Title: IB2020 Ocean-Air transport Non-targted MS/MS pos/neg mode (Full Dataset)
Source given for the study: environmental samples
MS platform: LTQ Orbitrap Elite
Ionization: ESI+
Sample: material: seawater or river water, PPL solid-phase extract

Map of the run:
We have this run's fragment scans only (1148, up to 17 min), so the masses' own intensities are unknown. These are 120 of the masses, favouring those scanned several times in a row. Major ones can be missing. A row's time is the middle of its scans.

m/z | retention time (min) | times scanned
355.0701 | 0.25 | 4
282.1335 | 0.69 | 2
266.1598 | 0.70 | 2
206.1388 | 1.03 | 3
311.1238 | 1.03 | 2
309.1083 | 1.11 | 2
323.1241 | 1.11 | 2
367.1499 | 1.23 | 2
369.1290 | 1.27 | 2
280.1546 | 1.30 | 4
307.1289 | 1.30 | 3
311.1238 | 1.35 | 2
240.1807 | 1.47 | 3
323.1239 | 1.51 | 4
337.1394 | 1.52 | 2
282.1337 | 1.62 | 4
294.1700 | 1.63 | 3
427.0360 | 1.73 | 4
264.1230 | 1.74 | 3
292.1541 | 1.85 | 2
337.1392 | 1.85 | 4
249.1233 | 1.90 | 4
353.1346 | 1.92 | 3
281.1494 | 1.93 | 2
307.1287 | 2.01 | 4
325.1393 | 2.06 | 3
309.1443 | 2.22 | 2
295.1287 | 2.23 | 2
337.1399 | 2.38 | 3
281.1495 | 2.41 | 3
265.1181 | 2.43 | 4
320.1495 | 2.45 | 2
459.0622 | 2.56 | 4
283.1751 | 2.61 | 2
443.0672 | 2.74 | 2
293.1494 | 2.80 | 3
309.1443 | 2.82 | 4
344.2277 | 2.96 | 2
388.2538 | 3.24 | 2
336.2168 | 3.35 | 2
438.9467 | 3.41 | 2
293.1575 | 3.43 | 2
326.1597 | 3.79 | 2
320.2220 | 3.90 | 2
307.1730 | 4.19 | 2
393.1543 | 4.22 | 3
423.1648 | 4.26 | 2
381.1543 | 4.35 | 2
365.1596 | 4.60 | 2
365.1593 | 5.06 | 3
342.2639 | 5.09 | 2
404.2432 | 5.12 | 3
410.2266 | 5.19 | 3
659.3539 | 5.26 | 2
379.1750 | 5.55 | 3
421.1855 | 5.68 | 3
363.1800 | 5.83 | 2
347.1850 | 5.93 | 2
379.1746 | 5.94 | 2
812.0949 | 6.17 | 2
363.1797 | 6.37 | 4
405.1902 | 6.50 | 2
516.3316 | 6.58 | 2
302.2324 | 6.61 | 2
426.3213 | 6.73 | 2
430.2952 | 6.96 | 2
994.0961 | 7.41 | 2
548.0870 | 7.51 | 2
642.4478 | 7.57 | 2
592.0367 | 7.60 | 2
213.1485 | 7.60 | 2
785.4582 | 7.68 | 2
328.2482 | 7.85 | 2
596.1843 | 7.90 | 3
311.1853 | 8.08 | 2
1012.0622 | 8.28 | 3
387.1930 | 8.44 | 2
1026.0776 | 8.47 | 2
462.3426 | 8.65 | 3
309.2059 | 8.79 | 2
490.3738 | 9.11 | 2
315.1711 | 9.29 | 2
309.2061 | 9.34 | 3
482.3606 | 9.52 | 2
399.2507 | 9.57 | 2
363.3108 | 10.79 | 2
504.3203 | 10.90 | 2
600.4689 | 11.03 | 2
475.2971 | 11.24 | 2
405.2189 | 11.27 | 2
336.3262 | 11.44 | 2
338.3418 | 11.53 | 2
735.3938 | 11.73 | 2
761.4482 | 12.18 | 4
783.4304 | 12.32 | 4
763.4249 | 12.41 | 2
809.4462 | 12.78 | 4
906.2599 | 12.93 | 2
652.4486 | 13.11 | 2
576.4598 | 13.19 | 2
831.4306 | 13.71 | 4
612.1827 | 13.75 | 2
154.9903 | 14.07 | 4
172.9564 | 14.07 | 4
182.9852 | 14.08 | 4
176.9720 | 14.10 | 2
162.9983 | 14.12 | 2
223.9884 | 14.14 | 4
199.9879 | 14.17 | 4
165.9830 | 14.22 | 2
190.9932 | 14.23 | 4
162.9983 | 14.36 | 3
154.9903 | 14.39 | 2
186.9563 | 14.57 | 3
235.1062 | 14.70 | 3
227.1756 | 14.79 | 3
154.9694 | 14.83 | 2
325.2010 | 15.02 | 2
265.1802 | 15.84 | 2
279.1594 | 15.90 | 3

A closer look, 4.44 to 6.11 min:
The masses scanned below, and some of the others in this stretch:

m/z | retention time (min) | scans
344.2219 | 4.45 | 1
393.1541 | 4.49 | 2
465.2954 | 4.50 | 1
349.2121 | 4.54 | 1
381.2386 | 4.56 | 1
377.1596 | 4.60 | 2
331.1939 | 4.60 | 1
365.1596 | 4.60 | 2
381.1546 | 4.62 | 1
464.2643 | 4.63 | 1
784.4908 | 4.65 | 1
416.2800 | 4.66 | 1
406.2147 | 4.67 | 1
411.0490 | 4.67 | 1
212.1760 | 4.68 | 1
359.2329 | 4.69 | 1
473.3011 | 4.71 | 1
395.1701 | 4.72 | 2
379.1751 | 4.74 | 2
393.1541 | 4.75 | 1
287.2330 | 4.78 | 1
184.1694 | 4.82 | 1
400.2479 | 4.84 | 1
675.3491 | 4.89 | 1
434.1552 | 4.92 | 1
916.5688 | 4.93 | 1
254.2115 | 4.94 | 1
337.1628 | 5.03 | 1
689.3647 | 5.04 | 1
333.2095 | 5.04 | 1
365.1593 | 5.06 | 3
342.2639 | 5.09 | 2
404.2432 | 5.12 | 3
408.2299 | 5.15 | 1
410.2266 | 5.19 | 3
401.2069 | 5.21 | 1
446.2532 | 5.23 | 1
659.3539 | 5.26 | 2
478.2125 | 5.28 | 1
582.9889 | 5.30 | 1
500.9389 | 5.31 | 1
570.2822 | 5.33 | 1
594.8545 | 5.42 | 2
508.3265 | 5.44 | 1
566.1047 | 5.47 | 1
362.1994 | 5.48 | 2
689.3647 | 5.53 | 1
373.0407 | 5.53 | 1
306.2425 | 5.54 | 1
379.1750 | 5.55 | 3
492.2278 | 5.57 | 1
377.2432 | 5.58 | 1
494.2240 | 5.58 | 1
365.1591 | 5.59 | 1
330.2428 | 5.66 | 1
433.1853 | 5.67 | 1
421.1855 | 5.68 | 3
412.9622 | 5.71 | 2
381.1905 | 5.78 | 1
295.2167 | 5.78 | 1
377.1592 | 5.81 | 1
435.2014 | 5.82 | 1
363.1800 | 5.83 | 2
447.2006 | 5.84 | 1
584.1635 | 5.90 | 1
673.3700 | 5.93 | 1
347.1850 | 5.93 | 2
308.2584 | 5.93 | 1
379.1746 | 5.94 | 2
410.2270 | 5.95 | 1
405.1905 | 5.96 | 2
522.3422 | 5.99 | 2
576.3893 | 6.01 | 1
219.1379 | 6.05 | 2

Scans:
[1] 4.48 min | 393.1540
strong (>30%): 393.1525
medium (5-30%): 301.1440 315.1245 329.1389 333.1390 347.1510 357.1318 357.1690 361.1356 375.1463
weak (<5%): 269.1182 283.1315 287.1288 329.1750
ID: The ion is C20H25O8+. A better scan would help confirm this.

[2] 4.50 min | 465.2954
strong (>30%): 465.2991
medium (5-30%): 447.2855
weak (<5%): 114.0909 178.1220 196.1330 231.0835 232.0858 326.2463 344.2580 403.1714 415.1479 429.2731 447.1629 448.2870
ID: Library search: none. No confident formula. Precursor loses 2 H2O to 429.2731. Fragments with one fitting formula: 114.0909 C6H12NO+.

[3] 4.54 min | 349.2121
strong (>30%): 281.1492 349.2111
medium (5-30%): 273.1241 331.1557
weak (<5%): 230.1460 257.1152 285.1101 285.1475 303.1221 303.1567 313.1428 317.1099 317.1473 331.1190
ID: The ion is C19H29N2O4+. A better scan would help confirm this. Estimated probability 0.97.
Assigned peaks: 281.1492 C14H21N2O4+ (loss of C5H8) | 285.1475 C18H21O3+ | 349.2111 precursor

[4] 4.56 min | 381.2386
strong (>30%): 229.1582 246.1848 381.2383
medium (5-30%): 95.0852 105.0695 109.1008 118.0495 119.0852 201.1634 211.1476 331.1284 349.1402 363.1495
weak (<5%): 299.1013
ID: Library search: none. Ranked ion formulas (unconfirmed): C20H33N2O5+, score 0.90. If right, neutral C20H32N2O5, [M+H]+. Assuming C20H33N2O5+: assigned ions: 246.1848 C16H24NO+, 229.1582 C16H21O+, 201.1634 C15H21+, 119.0852 C9H11+, 118.0495 C4H8NO3+, 109.1008 C8H13+, 105.0695 C8H9+, 95.0852 C7H11+.

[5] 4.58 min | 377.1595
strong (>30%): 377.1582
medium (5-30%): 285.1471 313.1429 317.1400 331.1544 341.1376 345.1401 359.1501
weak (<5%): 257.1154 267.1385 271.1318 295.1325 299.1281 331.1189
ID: C20H25O7+; most likely C20H24O7 as [M+H]+. No structure assigned.

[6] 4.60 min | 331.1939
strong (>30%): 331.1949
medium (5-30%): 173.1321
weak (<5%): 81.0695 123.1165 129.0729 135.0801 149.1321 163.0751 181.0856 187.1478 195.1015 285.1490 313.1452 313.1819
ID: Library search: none. No confident formula. Precursor loses H2O to 313.1819. Fragments with one fitting formula: 173.1321 C13H17+, 149.1321 C11H17+, 123.1165 C9H15+, 81.0695 C6H9+.

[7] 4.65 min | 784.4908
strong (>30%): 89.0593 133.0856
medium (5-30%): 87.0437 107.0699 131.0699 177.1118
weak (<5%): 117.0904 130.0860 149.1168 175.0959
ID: Likely HO-PEG17-OH, OCCOCCOCCOCCOCCOCCOCCOCCOCCOCCOCCOCCOCCOCCOCCOCCOCCO (C34H70O18, [M+NH4]+). Estimated probability 0.87. Class: Organooxygen compounds.
Assigned peaks: 87.0437 C4H7O2+ | 89.0593 C4H9O2+ from *CCOCCO | 107.0699 C4H11O3+ from *OCCOCCO | 131.0699 C6H11O3+ | 133.0856 C6H13O3+ from *CCOCCOCCO | 177.1118 C8H17O4+ from *CCOCCOCCOCCO
Structure candidates for C34H70O18 [M+NH4]+, most likely first: HO-PEG17-OH, OCCOCCOCCOCCOCCOCCOCCOCCOCCOCCOCCOCCOCCOCCOCCOCCOCCO: 87% | none of these: 13%

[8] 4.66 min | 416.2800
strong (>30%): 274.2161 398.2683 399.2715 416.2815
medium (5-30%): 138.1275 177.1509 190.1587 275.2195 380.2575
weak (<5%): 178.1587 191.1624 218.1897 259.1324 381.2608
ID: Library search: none. No confident formula. Precursor loses H2O to 398.2683, 2 H2O to 380.2575. Fragments with one fitting formula: 138.1275 C9H16N+.

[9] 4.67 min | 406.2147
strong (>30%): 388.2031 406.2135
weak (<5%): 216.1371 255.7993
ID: Best ion formula, uncertain: C23H33ClNO3+. Estimated probability 0.70.
Assigned peaks: 216.1371 C14H18NO+ | 388.2031 C23H31ClNO2+ (loss of H2O) | 406.2135 precursor
Structure candidates for C23H32ClNO3 [M+H]+, most likely first: halichlorine, CC1C=CC(O)C=C(Cl)CCOC(=O)C2=CCC3CCCC4(CCCC14)N3C2: 41% | none of these: 59%

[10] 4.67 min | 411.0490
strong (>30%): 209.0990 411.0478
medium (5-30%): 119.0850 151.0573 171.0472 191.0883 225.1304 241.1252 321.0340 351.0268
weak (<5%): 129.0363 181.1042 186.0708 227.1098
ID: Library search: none. Ranked ion formulas (unconfirmed): C16H20BrN4O2S+, score 0.09; C19H20ClO4S2+, score 0.08. Precursor loses C2H4O2 to 351.0268. Fragments with one fitting formula: 119.0850 C9H11+.

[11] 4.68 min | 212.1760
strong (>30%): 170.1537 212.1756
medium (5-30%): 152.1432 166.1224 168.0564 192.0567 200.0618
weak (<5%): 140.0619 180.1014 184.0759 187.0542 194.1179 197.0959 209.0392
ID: Best ion formula, uncertain: C11H22N3O+. Estimated probability 0.63.
Assigned peaks: 152.1432 C10H18N+ (loss of CH4N2O) | 166.1224 C10H16NO+ (loss of CH6N2) | 170.1537 C10H20NO+ (loss of CH2N2) | 212.1756 precursor

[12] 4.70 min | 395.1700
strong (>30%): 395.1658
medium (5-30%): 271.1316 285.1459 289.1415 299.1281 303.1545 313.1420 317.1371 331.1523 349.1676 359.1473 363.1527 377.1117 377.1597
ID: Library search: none. No confident formula. Precursor loses 2 H2O to 359.1473, CH2O2 + H2O to 331.1523.

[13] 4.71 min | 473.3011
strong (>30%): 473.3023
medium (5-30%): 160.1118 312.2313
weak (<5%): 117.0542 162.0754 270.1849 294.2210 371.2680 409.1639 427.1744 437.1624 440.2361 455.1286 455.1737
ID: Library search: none. Ranked ion formulas (unconfirmed): C27H41N2O5+, score 0.38. Fragments with one fitting formula: 162.0754 C6H12NO4+, 160.1118 C11H14N+, 117.0542 C5H9O3+.

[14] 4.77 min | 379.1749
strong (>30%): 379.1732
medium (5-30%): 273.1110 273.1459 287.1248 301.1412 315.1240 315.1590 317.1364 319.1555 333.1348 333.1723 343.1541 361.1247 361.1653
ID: The ion is C20H27O7+. A better scan would help confirm this.

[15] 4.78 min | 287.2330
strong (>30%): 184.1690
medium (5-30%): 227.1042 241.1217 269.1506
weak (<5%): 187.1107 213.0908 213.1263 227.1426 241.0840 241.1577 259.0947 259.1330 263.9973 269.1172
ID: Best ion formula, uncertain: C15H31N2O3+. Estimated probability 0.67. Class: Carboxylic acids and derivatives.
Assigned peaks: 184.1690 C11H22NO+
Structure candidates for C15H30N2O3 [M+H]+, most likely first: carboxymethyl-dimethyl-[3-(octanoylamino)propyl]azanium, CCCCCCCC(=O)NCCC[N+](C)(C)CC(=O)[O-]: 49% | none of these: 51%

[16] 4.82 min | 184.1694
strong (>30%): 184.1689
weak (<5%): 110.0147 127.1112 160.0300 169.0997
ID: The ion is C11H22NO+.

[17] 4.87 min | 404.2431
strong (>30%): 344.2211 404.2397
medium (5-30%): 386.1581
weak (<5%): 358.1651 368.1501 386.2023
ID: The ion is C23H34NO5+. A better scan would help confirm this. Estimated probability 0.94.
Assigned peaks: 344.2211 C21H30NO3+ (loss of C2H4O2) | 404.2397 precursor

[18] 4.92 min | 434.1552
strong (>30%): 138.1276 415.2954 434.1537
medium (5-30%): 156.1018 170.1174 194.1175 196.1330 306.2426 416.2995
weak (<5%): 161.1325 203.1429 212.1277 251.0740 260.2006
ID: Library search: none. No confident formula. Fragments with one fitting formula: 170.1174 C9H16NO2+, 156.1018 C8H14NO2+, 138.1276 C9H16N+.

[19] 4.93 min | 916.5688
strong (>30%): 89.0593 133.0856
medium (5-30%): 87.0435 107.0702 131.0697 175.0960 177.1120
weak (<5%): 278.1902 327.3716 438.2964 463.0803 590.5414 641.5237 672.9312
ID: Likely OCCOCCOCCOCCOCCOCCOCCOCCOCCOCCOCCOCCOCCOCCOCCOCCOCCOCCOCCOCCO (C40H82O21, [M+NH4]+). Estimated probability 0.76. Class: Organooxygen compounds.
Assigned peaks: 87.0435 C4H7O2+ | 89.0593 C4H9O2+ from *CCOCCO | 107.0702 C4H11O3+ from *OCCOCCO | 131.0697 C6H11O3+ | 133.0856 C6H13O3+ from *CCOCCOCCO | 175.0960 C8H15O4+ | 177.1120 C8H17O4+ from *CCOCCOCCOCCO | 278.1902 C20H24N+
Structure candidates for C40H82O21 [M+NH4]+, most likely first: OCCOCCOCCOCCOCCOCCOCCOCCOCCOCCOCCOCCOCCOCCOCCOCCOCCOCCOCCOCCO: 76% | none of these: 24%

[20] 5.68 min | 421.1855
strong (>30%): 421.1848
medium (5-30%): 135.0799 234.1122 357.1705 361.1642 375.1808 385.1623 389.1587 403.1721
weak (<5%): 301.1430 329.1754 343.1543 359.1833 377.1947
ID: C22H29O8+; most likely C22H28O8 as [M+H]+. No structure assigned.

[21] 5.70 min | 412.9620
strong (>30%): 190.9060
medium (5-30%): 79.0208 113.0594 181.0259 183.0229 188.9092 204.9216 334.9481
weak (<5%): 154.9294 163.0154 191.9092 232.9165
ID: Reads as inorganic or metal-containing ion. Estimated probability 0.80.

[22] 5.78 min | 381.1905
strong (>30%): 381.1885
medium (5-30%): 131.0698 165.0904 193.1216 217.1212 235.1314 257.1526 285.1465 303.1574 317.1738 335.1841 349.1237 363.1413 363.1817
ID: C20H29O7+; most likely C20H28O7 as [M+H]+. No structure assigned. Estimated probability 0.87.
Assigned peaks: 131.0698 C6H11O3+ | 165.0904 C10H13O2+ | 193.1216 C12H17O2+ | 217.1212 C14H17O2+ | 235.1314 C14H19O3+ | 257.1526 C17H21O2+ | 285.1465 C18H21O3+ | 303.1574 C18H23O4+ (loss of C2H6O3) | 317.1738 C19H25O4+ (loss of CH2O2 + H2O) | 335.1841 C19H27O5+ (loss of CH2O2) | 381.1885 precursor

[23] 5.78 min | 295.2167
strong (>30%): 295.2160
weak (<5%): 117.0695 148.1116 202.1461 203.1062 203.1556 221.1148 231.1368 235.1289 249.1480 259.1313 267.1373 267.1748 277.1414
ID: Possibly a dimer of the ion at 148.1116. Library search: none. No confident formula. Fragments with one fitting formula: 148.1116 C10H14N+, 117.0695 C9H9+.

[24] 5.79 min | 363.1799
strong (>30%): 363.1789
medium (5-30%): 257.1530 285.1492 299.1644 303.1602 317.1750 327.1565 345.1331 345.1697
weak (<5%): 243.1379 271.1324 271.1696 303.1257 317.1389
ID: Elutes with scan 22, and the two masses fit one molecule, C20H28O7, as [M+H]+ there and [M+H-H2O]+ here. The ion is then C20H27O6+.

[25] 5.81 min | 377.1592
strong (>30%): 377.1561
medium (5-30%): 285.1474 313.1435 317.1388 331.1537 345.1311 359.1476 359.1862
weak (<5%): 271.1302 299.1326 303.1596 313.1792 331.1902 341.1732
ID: C20H25O7+; most likely C20H24O7 as [M+H]+. No structure assigned. Estimated probability 0.76.
Assigned peaks: 285.1474 C18H21O3+ (loss of C2H4O4) | 331.1537 C19H23O5+ (loss of CH2O2) | 345.1311 C19H21O6+ (loss of CH4O) | 359.1476 C20H23O6+ (loss of H2O) | 377.1561 precursor

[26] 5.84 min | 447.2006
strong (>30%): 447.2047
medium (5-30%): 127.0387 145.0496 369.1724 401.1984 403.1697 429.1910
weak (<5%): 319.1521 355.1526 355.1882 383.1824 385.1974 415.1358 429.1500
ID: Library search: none. No confident formula. Precursor loses CH2O2 + H2O to 383.1824. Fragments with one fitting formula: 127.0387 C6H7O3+.

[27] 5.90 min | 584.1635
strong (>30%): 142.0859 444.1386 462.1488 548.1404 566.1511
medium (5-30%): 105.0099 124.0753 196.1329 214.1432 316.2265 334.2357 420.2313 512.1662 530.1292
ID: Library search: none. No confident formula. Precursor loses H2O to 566.1511, 2 H2O to 548.1404. Fragments with one fitting formula: 142.0859 C7H12NO2+, 124.0753 C7H10NO+.

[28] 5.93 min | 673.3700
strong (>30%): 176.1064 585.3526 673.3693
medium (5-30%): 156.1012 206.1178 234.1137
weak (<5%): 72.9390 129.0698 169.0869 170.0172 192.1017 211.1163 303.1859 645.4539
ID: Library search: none. No confident formula. Fragments with one fitting formula: 156.1012 C8H14NO2+, 129.0698 C10H9+.

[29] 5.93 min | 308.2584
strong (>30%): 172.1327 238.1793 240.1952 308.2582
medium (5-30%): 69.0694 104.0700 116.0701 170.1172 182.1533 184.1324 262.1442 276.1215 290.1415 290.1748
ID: Best ion formula, uncertain: C19H34NO2+. Estimated probability 0.85.
Assigned peaks: 69.0694 C5H9+ | 104.0700 C4H10NO2+ | 116.0701 C5H10NO2+ | 170.1172 C9H16NO2+ | 172.1327 C9H18NO2+ | 182.1533 C11H20NO+ | 184.1324 C10H18NO2+ | 238.1793 C14H24NO2+ (loss of C5H10) | 240.1952 C14H26NO2+ (loss of C5H8) | 308.2582 precursor

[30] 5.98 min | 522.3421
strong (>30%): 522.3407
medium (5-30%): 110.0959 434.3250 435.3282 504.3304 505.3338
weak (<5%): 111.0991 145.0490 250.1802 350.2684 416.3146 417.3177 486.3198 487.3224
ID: Best ion formula, uncertain: C29H48NO7+. Estimated probability 0.70.
Assigned peaks: 110.0959 C7H12N+ | 145.0490 C6H9O4+ | 416.3146 C26H42NO3+ | 434.3250 C26H44NO4+ (loss of C3H4O3) | 486.3198 C29H44NO5+ (loss of 2 H2O) | 504.3304 C29H46NO6+ (loss of H2O) | 522.3407 precursor

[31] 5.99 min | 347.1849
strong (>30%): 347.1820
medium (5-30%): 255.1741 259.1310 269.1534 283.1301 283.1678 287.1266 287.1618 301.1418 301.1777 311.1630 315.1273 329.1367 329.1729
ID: C20H27O5+; most likely C20H26O5 as [M+H]+. No structure assigned. Estimated probability 0.74.
Assigned peaks: 255.1741 C18H23O+ (loss of C2H4O4) | 259.1310 C16H19O3+ (loss of C4H8O2) | 269.1534 C18H21O2+ (loss of C2H6O3) | 283.1678 C19H23O2+ (loss of CH2O2 + H2O) | 287.1266 C17H19O4+ (loss of C3H8O) | 301.1418 C18H21O4+ (loss of C2H6O) | 301.1777 C19H25O3+ (loss of CH2O2) | 311.1630 C20H23O3+ (loss of 2 H2O) | 329.1729 C20H25O4+ (loss of H2O) | 347.1820 precursor

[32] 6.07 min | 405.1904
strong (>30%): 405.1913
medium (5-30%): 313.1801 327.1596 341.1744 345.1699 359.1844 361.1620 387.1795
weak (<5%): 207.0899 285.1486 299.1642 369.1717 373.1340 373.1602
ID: C22H29O7+; most likely C22H28O7 as [M+H]+. No structure assigned.

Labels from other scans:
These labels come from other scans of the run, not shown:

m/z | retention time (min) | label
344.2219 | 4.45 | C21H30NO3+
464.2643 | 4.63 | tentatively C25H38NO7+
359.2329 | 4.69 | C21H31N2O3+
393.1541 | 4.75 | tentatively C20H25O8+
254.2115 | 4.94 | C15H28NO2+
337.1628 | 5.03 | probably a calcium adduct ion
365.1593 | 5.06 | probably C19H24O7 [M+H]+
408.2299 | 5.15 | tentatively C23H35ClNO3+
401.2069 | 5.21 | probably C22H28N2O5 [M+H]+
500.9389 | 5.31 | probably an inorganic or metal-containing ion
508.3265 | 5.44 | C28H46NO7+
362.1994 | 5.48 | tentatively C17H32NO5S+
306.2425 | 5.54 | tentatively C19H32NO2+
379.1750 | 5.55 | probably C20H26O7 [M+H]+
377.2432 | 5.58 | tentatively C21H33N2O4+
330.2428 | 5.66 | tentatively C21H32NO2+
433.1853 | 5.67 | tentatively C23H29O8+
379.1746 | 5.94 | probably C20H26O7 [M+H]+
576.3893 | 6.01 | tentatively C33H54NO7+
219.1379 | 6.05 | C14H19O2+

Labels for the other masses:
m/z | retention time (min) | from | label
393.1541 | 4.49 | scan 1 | probably C20H25O8+
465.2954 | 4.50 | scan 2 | unlabelled
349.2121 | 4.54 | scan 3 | probably C19H29N2O4+
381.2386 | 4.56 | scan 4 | unlabelled
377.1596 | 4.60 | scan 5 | probably C20H24O7 [M+H]+
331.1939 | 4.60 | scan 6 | unlabelled
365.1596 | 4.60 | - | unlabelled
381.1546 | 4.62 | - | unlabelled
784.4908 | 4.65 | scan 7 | likely HO-PEG17-OH, C34H70O18 [M+NH4]+, usually a lab contaminant
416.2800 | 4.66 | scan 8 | unlabelled
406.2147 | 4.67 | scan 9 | tentatively C23H33ClNO3+
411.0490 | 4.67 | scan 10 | unlabelled
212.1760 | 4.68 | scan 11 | tentatively C11H22N3O+
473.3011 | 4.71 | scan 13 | unlabelled
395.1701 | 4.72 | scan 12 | unlabelled
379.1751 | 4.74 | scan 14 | probably C20H27O7+
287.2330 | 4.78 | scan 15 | tentatively C15H31N2O3+
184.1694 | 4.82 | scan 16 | probably C11H22NO+
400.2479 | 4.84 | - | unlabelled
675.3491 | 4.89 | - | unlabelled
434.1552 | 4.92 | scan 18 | unlabelled
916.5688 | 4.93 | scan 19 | likely OCCOCCOCCOCCOCCOCCOCCOCCOCCOCCOCCOCCOCCOCCOCCOCCOCCOCCOCCOCCO, C40H82O21 [M+NH4]+, usually a lab contaminant
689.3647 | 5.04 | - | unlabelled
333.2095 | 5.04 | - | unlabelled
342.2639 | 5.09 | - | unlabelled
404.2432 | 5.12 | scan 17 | probably C23H34NO5+
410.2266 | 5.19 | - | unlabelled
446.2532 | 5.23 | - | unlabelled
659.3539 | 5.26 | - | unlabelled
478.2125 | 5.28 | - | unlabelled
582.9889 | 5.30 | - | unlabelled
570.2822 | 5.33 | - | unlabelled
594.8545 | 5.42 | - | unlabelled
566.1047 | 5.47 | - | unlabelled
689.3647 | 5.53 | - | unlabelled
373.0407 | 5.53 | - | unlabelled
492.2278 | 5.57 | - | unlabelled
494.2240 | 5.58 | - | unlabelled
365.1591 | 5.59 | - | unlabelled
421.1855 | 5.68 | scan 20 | probably C22H28O8 [M+H]+
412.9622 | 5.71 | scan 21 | probably an inorganic or metal-containing ion
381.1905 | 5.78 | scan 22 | probably C20H28O7 [M+H]+
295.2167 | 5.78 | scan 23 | unlabelled
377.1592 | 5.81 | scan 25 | probably C20H24O7 [M+H]+
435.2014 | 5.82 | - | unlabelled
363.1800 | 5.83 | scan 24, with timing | probably [M+H-H2O]+ of the molecule that gives 381.1905 (C20H28O7)
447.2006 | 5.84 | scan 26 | unlabelled
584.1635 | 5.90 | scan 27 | unlabelled
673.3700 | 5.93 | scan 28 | unlabelled
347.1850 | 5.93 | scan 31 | probably C20H26O5 [M+H]+
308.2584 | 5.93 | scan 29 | tentatively C19H34NO2+
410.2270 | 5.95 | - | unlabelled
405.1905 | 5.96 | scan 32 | probably C22H28O7 [M+H]+
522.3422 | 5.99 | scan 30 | tentatively C29H48NO7+

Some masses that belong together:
- At 5.78 min, 2 masses probably come from one molecule, C20H28O7: 381.1905 [M+H]+ and 363.1800 [M+H-H2O]+.